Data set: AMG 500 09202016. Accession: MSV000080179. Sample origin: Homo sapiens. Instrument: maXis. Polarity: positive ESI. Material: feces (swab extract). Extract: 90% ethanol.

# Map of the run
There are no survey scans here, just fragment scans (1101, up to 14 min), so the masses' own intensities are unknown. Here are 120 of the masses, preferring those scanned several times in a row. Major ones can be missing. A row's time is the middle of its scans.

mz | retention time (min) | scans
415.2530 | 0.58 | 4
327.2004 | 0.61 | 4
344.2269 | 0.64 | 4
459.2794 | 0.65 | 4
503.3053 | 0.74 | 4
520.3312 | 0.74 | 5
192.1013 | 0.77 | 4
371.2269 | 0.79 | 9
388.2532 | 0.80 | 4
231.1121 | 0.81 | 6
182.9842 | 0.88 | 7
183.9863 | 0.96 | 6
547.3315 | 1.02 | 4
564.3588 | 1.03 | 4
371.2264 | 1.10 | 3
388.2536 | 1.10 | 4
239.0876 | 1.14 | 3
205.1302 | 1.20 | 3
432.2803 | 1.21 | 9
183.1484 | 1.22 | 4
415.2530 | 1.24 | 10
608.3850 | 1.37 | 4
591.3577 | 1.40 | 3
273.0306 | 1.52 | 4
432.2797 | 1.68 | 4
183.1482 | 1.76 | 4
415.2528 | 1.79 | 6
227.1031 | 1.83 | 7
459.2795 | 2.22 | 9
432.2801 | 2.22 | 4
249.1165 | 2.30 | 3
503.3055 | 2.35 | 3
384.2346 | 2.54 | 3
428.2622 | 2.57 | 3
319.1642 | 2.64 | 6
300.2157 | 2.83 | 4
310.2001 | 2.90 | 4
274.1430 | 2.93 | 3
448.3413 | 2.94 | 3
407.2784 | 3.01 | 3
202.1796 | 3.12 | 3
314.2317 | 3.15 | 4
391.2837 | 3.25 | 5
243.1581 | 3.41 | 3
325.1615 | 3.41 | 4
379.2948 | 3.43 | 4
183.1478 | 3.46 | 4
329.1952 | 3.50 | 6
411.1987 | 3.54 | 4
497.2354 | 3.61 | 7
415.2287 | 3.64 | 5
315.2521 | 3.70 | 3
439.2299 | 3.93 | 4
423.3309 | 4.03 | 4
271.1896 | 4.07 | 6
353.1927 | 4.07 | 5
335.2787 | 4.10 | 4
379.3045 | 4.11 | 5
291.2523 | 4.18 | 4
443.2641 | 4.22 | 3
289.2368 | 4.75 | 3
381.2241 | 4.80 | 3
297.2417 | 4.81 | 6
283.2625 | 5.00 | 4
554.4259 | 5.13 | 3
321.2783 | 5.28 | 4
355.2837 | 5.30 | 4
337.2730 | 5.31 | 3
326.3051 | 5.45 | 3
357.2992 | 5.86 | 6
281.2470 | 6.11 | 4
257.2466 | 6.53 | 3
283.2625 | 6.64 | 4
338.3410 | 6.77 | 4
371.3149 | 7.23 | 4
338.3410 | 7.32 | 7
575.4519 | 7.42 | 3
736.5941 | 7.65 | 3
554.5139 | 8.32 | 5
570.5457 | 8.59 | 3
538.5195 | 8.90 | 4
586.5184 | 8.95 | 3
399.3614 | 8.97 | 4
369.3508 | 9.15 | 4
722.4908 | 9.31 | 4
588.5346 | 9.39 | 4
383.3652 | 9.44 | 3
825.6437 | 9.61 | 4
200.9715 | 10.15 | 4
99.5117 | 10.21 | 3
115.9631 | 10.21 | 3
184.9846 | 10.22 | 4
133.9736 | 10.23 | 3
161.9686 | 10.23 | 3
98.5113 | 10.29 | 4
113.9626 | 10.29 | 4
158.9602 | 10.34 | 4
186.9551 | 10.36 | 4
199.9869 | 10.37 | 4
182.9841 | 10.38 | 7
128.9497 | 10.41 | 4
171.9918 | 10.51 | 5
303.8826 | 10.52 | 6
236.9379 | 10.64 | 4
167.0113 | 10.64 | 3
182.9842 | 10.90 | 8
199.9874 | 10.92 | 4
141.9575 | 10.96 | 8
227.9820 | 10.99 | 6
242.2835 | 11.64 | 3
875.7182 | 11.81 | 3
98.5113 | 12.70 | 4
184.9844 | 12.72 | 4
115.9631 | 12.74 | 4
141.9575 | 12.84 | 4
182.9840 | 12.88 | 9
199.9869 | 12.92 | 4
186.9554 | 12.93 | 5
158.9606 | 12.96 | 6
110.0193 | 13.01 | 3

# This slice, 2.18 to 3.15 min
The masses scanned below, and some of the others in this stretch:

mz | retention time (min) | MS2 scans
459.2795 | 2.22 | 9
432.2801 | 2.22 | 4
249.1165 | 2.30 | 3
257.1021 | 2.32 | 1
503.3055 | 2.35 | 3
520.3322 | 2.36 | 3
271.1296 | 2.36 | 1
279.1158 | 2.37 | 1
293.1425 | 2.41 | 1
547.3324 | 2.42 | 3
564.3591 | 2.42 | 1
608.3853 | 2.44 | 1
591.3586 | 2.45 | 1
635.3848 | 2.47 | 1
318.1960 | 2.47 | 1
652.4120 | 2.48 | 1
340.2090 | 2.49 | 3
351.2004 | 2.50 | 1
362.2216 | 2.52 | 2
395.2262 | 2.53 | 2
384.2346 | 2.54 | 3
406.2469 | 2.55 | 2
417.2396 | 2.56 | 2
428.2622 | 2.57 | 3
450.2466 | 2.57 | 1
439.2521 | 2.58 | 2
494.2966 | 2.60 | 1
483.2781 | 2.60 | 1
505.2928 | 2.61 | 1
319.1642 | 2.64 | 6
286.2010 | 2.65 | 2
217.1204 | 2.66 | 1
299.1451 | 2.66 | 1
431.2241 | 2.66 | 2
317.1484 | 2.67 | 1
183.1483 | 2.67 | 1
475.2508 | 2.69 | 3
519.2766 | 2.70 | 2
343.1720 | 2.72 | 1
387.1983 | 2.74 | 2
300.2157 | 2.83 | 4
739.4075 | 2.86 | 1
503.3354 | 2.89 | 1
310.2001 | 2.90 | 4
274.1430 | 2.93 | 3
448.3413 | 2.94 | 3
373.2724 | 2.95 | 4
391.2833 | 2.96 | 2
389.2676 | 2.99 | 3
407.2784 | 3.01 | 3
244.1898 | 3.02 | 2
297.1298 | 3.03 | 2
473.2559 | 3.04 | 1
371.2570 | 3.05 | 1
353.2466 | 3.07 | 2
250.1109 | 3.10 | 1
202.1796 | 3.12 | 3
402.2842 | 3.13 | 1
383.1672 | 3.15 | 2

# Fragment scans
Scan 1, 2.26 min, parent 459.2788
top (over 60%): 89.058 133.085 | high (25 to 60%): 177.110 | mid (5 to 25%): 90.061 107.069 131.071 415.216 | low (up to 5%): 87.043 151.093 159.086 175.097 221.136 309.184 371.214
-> Assigned product ions: 177.110 C8H17O4+, 133.085 C6H13O3+, 107.069 C4H11O3+, 89.058 C4H9O2+. Ion formula C20H43O11+; adduct and structure open. Likely class: Organooxygen compounds.

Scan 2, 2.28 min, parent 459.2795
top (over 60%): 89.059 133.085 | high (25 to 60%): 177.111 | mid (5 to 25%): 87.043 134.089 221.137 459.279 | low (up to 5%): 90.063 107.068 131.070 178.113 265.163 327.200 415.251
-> Tentative: decaethylene glycol (C20H42O11, [M+H]+), OCCOCCOCCOCCOCCOCCOCCOCCOCCOCCO, or a close isomer.

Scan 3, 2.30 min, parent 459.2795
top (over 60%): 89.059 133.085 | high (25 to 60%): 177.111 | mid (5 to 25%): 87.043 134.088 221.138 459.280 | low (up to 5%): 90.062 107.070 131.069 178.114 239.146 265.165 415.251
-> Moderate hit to decaethylene glycol, OCCOCCOCCOCCOCCOCCOCCOCCOCCOCCO; C20H42O11 as [M+H]+. The formula is firmer than the structure. Compound class: Organic oxygen compounds > Organooxygen compounds.

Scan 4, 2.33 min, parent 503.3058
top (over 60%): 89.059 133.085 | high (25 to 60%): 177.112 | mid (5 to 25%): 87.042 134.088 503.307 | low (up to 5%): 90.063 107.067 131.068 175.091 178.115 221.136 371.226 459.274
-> Assigned product ions: 221.136 C10H21O5+, 177.112 C8H17O4+, 133.085 C6H13O3+, 131.068 C6H11O3+, 89.059 C4H9O2+. [M+H]+, C22H46O12, OCCOCCOCCOCCOCCOCCOCCOCCOCCOCCOCCO, undecaethylene glycol [level 2]

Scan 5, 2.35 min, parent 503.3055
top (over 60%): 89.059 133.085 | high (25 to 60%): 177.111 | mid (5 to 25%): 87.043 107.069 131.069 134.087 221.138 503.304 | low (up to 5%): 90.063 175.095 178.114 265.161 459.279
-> Fragments: 221.138 C10H21O5+, 177.111 C8H17O4+, 133.085 C6H13O3+, 89.059 C4H9O2+. C22H46O12, seen as [M+H]+. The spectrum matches undecaethylene glycol, OCCOCCOCCOCCOCCOCCOCCOCCOCCOCCOCCO (MSI level 2). (Organic oxygen compounds / Organooxygen compounds)

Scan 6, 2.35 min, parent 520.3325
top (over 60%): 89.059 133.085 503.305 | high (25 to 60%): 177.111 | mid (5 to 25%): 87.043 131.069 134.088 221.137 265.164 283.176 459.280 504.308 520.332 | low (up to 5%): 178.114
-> Appears at about the same time as scan 4, and together they fit one molecule, C22H46O12, as [M+H]+ there and [M+NH4]+ here. [M+NH4]+ of C22H46O12. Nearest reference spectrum undecaethylene glycol, OCCOCCOCCOCCOCCOCCOCCOCCOCCOCCOCCO; the fit is partial, so an isomer is as likely. Class: Organic oxygen compounds / Organooxygen compounds.

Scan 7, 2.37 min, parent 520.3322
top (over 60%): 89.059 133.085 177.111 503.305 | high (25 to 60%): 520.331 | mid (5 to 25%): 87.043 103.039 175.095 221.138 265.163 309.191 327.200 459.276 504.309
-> Comes out with scan 4, and together they fit one molecule, C22H46O12, as [M+H]+ there and [M+NH4]+ here. The precursor loses H3N (ammonia) to 503.305. Formula C22H46O12, ion [M+NH4]+. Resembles undecaethylene glycol (OCCOCCOCCOCCOCCOCCOCCOCCOCCOCCOCCO) but not peak for peak; possibly an isomer.

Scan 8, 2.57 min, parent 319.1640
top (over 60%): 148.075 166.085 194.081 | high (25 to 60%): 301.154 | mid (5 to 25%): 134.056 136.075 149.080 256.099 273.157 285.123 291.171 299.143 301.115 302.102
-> C17H23N2O4+; most likely C17H22N2O4 as [M+H]+. No structure assigned.

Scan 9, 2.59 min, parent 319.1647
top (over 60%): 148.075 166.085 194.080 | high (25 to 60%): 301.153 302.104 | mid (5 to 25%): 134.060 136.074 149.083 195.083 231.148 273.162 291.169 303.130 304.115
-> C17H23N2O4+; most likely C17H22N2O4 as [M+H]+. No structure assigned.

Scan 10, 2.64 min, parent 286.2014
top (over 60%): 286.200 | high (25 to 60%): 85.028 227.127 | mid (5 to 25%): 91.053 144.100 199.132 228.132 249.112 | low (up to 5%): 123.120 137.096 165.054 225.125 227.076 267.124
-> Assigned ions: 227.127 C12H19O4+, 199.132 C11H19O3+, 144.100 C7H14NO2+, 85.028 C4H5O2+. Level 3: CAR 8:1 | C15H27NO4 | [M+H]+. The chain is known only by its carbons and double bonds.

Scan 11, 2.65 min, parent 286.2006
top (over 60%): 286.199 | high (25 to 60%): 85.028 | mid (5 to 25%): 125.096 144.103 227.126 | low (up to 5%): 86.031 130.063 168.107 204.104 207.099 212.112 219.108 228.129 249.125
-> Assigned ions: 227.126 C12H19O4+, 85.028 C4H5O2+. Ion formula C15H28NO4+; adduct and structure open.

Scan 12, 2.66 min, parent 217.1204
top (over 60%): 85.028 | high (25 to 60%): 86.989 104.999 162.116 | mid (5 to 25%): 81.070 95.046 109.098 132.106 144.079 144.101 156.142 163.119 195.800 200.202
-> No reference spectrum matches. No confident formula. Fragments with one fitting formula: 144.079 C10H10N+, 85.028 C4H5O2+, 81.070 C6H9+.

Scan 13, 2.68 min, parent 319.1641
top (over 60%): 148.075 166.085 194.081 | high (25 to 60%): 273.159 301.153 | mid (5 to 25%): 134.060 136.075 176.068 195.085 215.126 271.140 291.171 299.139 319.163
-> Peaks explained: 301.153 C17H21N2O3+, 273.159 C16H21N2O2+, 194.081 C10H12NO3+, 166.085 C9H12NO2+, 148.075 C9H10NO+, 134.060 C8H8NO+. C17H23N2O4+; most likely C17H22N2O4 as [M+H]+. No structure assigned.

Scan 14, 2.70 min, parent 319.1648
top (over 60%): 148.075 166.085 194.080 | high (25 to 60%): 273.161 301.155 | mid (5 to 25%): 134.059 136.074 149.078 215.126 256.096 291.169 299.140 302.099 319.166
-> C17H23N2O4+; most likely C17H22N2O4 as [M+H]+. No structure assigned.

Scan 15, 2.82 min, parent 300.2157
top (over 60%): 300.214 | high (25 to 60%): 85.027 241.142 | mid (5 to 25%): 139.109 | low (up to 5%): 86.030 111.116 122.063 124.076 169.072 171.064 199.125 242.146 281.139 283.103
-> Lipid: CAR 9:1 (C16H29NO4, [M+H]+).

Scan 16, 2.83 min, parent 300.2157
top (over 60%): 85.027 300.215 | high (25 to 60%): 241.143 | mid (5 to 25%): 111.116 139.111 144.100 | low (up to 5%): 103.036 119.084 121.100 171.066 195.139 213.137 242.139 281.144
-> Lipid: CAR 9:1 (C16H29NO4, [M+H]+).

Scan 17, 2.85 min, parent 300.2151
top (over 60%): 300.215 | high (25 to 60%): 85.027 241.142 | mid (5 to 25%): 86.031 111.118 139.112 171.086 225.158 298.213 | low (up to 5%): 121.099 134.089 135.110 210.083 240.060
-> Peaks explained: 241.142 C13H21O4+, 85.027 C4H5O2+. acylcarnitine; CAR 9:1; C16H29NO4; [M+H]+.

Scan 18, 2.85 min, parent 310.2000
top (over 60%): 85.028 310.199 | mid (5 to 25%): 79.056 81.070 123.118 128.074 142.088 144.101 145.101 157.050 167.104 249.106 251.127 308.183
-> Level 3: CAR 10:3 | C17H27NO4 | [M+H]+.

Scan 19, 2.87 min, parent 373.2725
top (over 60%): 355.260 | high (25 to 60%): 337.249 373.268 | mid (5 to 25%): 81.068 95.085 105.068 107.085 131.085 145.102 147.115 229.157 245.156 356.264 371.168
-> Ion formula C24H37O3+; adduct and structure open. Likely class: Steroids and steroid derivatives.

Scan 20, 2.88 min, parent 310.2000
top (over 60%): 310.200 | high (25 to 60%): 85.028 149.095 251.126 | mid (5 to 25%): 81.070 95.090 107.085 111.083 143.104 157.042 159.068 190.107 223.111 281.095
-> Ion formula C17H28NO4+; adduct and structure open. Likely class: Fatty Acyls.

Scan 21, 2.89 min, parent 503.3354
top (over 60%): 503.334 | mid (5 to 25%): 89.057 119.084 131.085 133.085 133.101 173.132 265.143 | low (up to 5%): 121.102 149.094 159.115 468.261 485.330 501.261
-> Tentative composition C30H47O6+.

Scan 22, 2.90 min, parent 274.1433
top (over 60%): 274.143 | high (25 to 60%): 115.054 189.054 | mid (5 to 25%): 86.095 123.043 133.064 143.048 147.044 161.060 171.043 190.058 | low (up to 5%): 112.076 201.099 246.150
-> Ion formula C16H20NO3+; adduct and structure open.

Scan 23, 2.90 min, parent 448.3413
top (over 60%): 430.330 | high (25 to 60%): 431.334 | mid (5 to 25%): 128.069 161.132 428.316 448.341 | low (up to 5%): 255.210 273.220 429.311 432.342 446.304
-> Ion formula C27H46NO4+; adduct and structure open. Likely class: Steroids and steroid derivatives.

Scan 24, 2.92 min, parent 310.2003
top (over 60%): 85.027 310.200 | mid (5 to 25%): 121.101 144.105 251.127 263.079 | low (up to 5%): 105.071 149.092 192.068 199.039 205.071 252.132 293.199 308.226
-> Ion formula C17H28NO4+; adduct and structure open. Likely class: Fatty Acyls.

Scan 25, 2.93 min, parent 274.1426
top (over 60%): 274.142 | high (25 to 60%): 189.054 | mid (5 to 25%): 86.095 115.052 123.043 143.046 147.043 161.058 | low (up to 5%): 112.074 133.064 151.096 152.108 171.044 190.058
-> [M+H]+ of C16H19NO3; best candidate, uncertain: O=C(C=CC=Cc1ccc(O)c(O)c1)N1CCCCC1.
Candidates for C16H19NO3 [M+H]+, with the chance of each:
O=C(C=CC=Cc1ccc(O)c(O)c1)N1CCCCC1 0.63
O=C(C=CC=Cc1cccc(O)c1O)N1CCCCC1 (in silico) 0.03
none of these 0.34

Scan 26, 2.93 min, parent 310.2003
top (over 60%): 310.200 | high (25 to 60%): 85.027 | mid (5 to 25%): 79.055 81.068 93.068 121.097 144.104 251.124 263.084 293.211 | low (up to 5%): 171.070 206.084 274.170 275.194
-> Ion formula C17H28NO4+; adduct and structure open. Likely class: Fatty Acyls.

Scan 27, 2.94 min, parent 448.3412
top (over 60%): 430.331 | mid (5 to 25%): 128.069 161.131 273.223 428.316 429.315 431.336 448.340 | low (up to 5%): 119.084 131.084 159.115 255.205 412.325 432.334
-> Tentative composition C27H46NO4+. This scan alone may not settle the call.

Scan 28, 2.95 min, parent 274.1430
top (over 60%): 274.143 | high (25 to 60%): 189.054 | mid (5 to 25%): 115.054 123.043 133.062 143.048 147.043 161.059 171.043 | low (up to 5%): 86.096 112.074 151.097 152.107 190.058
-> Ion formula C16H20NO3+; adduct and structure open.

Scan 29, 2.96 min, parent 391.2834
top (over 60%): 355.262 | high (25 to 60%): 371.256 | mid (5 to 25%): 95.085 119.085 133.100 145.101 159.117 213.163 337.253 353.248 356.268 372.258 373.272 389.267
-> Ion formula C24H39O4+; adduct and structure open. Likely class: Steroids and steroid derivatives.

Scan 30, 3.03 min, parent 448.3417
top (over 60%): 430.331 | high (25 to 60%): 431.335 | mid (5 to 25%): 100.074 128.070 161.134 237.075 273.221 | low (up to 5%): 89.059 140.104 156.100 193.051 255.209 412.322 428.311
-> Fragments: 430.331 C27H44NO3+, 156.100 C8H14NO2+, 128.070 C6H10NO2+, 100.074 C5H10NO+. Ion formula C27H46NO4+; adduct and structure open. Likely class: Steroids and steroid derivatives.

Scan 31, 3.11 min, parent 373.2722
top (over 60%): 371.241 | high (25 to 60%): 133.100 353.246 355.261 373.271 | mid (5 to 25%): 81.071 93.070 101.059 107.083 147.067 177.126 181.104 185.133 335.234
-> Ion formula C24H37O3+; adduct and structure open.

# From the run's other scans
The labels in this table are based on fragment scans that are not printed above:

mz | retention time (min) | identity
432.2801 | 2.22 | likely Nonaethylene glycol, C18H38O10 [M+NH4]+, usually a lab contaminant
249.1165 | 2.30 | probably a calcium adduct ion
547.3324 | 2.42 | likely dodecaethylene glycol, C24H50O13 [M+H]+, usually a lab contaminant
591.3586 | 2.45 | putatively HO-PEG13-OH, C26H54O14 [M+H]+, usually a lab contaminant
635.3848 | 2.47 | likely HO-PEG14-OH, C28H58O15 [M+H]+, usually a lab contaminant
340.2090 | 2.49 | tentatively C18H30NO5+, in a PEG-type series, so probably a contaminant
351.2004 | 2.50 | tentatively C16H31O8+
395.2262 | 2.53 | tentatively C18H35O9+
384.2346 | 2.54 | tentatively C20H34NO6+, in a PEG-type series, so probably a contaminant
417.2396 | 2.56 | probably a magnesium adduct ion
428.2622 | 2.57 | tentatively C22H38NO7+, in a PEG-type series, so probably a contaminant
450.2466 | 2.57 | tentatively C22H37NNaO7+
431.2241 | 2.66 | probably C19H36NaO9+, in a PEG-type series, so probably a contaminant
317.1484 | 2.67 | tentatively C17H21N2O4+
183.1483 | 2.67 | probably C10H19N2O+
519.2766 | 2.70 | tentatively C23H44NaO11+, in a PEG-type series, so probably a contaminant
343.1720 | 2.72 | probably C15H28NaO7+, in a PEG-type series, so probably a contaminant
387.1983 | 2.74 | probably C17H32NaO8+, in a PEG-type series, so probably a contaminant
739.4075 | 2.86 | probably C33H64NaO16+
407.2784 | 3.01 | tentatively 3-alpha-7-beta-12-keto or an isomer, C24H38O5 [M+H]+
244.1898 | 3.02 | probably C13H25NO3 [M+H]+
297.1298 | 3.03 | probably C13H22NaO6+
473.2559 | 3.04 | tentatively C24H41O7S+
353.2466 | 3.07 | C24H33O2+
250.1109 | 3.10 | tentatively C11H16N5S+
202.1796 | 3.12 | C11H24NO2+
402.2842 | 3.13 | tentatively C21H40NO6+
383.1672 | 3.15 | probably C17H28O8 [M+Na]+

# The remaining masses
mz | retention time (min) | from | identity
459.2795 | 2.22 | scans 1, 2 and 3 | tentatively decaethylene glycol or an isomer, C20H42O11 [M+H]+, usually a lab contaminant
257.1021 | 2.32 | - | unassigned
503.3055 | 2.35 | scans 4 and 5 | putatively undecaethylene glycol, C22H46O12 [M+H]+, usually a lab contaminant
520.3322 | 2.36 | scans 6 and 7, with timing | probably [M+NH4]+ of the molecule that gives 503.3055 (putatively undecaethylene glycol), usually a lab contaminant
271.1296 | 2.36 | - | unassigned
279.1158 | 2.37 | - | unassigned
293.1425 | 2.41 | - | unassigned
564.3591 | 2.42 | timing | probably [M+NH4]+ of the molecule that gives 547.3324 (likely dodecaethylene glycol), usually a lab contaminant
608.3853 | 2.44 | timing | probably [M+NH4]+ of the molecule that gives 591.3586 (putatively HO-PEG13-OH), usually a lab contaminant
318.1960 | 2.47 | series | likely an ethoxylated polymer, in a series with steps of C2H4O
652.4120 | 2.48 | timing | probably [M+NH4]+ of the molecule that gives 635.3848 (likely HO-PEG14-OH), usually a lab contaminant
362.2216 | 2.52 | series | likely an ethoxylated polymer, in a series with steps of C2H4O
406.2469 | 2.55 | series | likely an ethoxylated polymer, in a series with steps of C2H4O
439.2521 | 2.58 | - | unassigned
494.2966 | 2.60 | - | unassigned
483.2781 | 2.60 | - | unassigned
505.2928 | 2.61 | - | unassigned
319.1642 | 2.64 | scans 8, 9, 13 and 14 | probably C17H22N2O4 [M+H]+
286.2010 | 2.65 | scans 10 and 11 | CAR 8:1, C15H27NO4 [M+H]+
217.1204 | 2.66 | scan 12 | unassigned
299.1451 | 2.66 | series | likely an ethoxylated polymer, in a series with steps of C2H4O
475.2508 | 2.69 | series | likely an ethoxylated polymer, in a series with steps of C2H4O
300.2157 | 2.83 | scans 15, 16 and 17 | CAR 9:1, C16H29NO4 [M+H]+
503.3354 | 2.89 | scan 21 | tentatively C30H47O6+
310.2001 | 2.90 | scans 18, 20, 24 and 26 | CAR 10:3, C17H27NO4 [M+H]+
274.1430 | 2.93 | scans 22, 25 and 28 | tentatively O=C(C=CC=Cc1ccc(O)c(O)c1)N1CCCCC1, C16H19NO3 [M+H]+
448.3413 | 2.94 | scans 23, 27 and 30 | C27H46NO4+
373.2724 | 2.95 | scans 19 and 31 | C24H37O3+
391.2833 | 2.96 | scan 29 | C24H39O4+
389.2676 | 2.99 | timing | probably [M+H-H2O]+ of the molecule that gives 407.2784 (tentatively 3-alpha-7-beta-12-keto or an isomer)
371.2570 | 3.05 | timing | probably [M+H-2H2O]+ of the molecule that gives 407.2784 (tentatively 3-alpha-7-beta-12-keto or an isomer)

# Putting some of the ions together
- At 2.35 min, 2 masses probably come from one molecule, putatively undecaethylene glycol (C22H46O12), usually a lab contaminant: 503.3055 [M+H]+ and 520.3322 [M+NH4]+.
- At 2.42 min, 2 masses probably come from one molecule, likely dodecaethylene glycol (C24H50O13), usually a lab contaminant: 547.3324 [M+H]+ and 564.3591 [M+NH4]+.
- At 2.45 min, 2 masses probably come from one molecule, putatively HO-PEG13-OH (C26H54O14), usually a lab contaminant: 591.3586 [M+H]+ and 608.3853 [M+NH4]+.
- At 2.47 min, 2 masses probably come from one molecule, likely HO-PEG14-OH (C28H58O15), usually a lab contaminant: 635.3848 [M+H]+ and 652.4120 [M+NH4]+.
- At 3.01 min, 3 masses probably come from one molecule, tentatively 3-alpha-7-beta-12-keto or an isomer (C24H38O5): 407.2784 [M+H]+, 389.2676 [M+H-H2O]+ and 371.2570 [M+H-2H2O]+.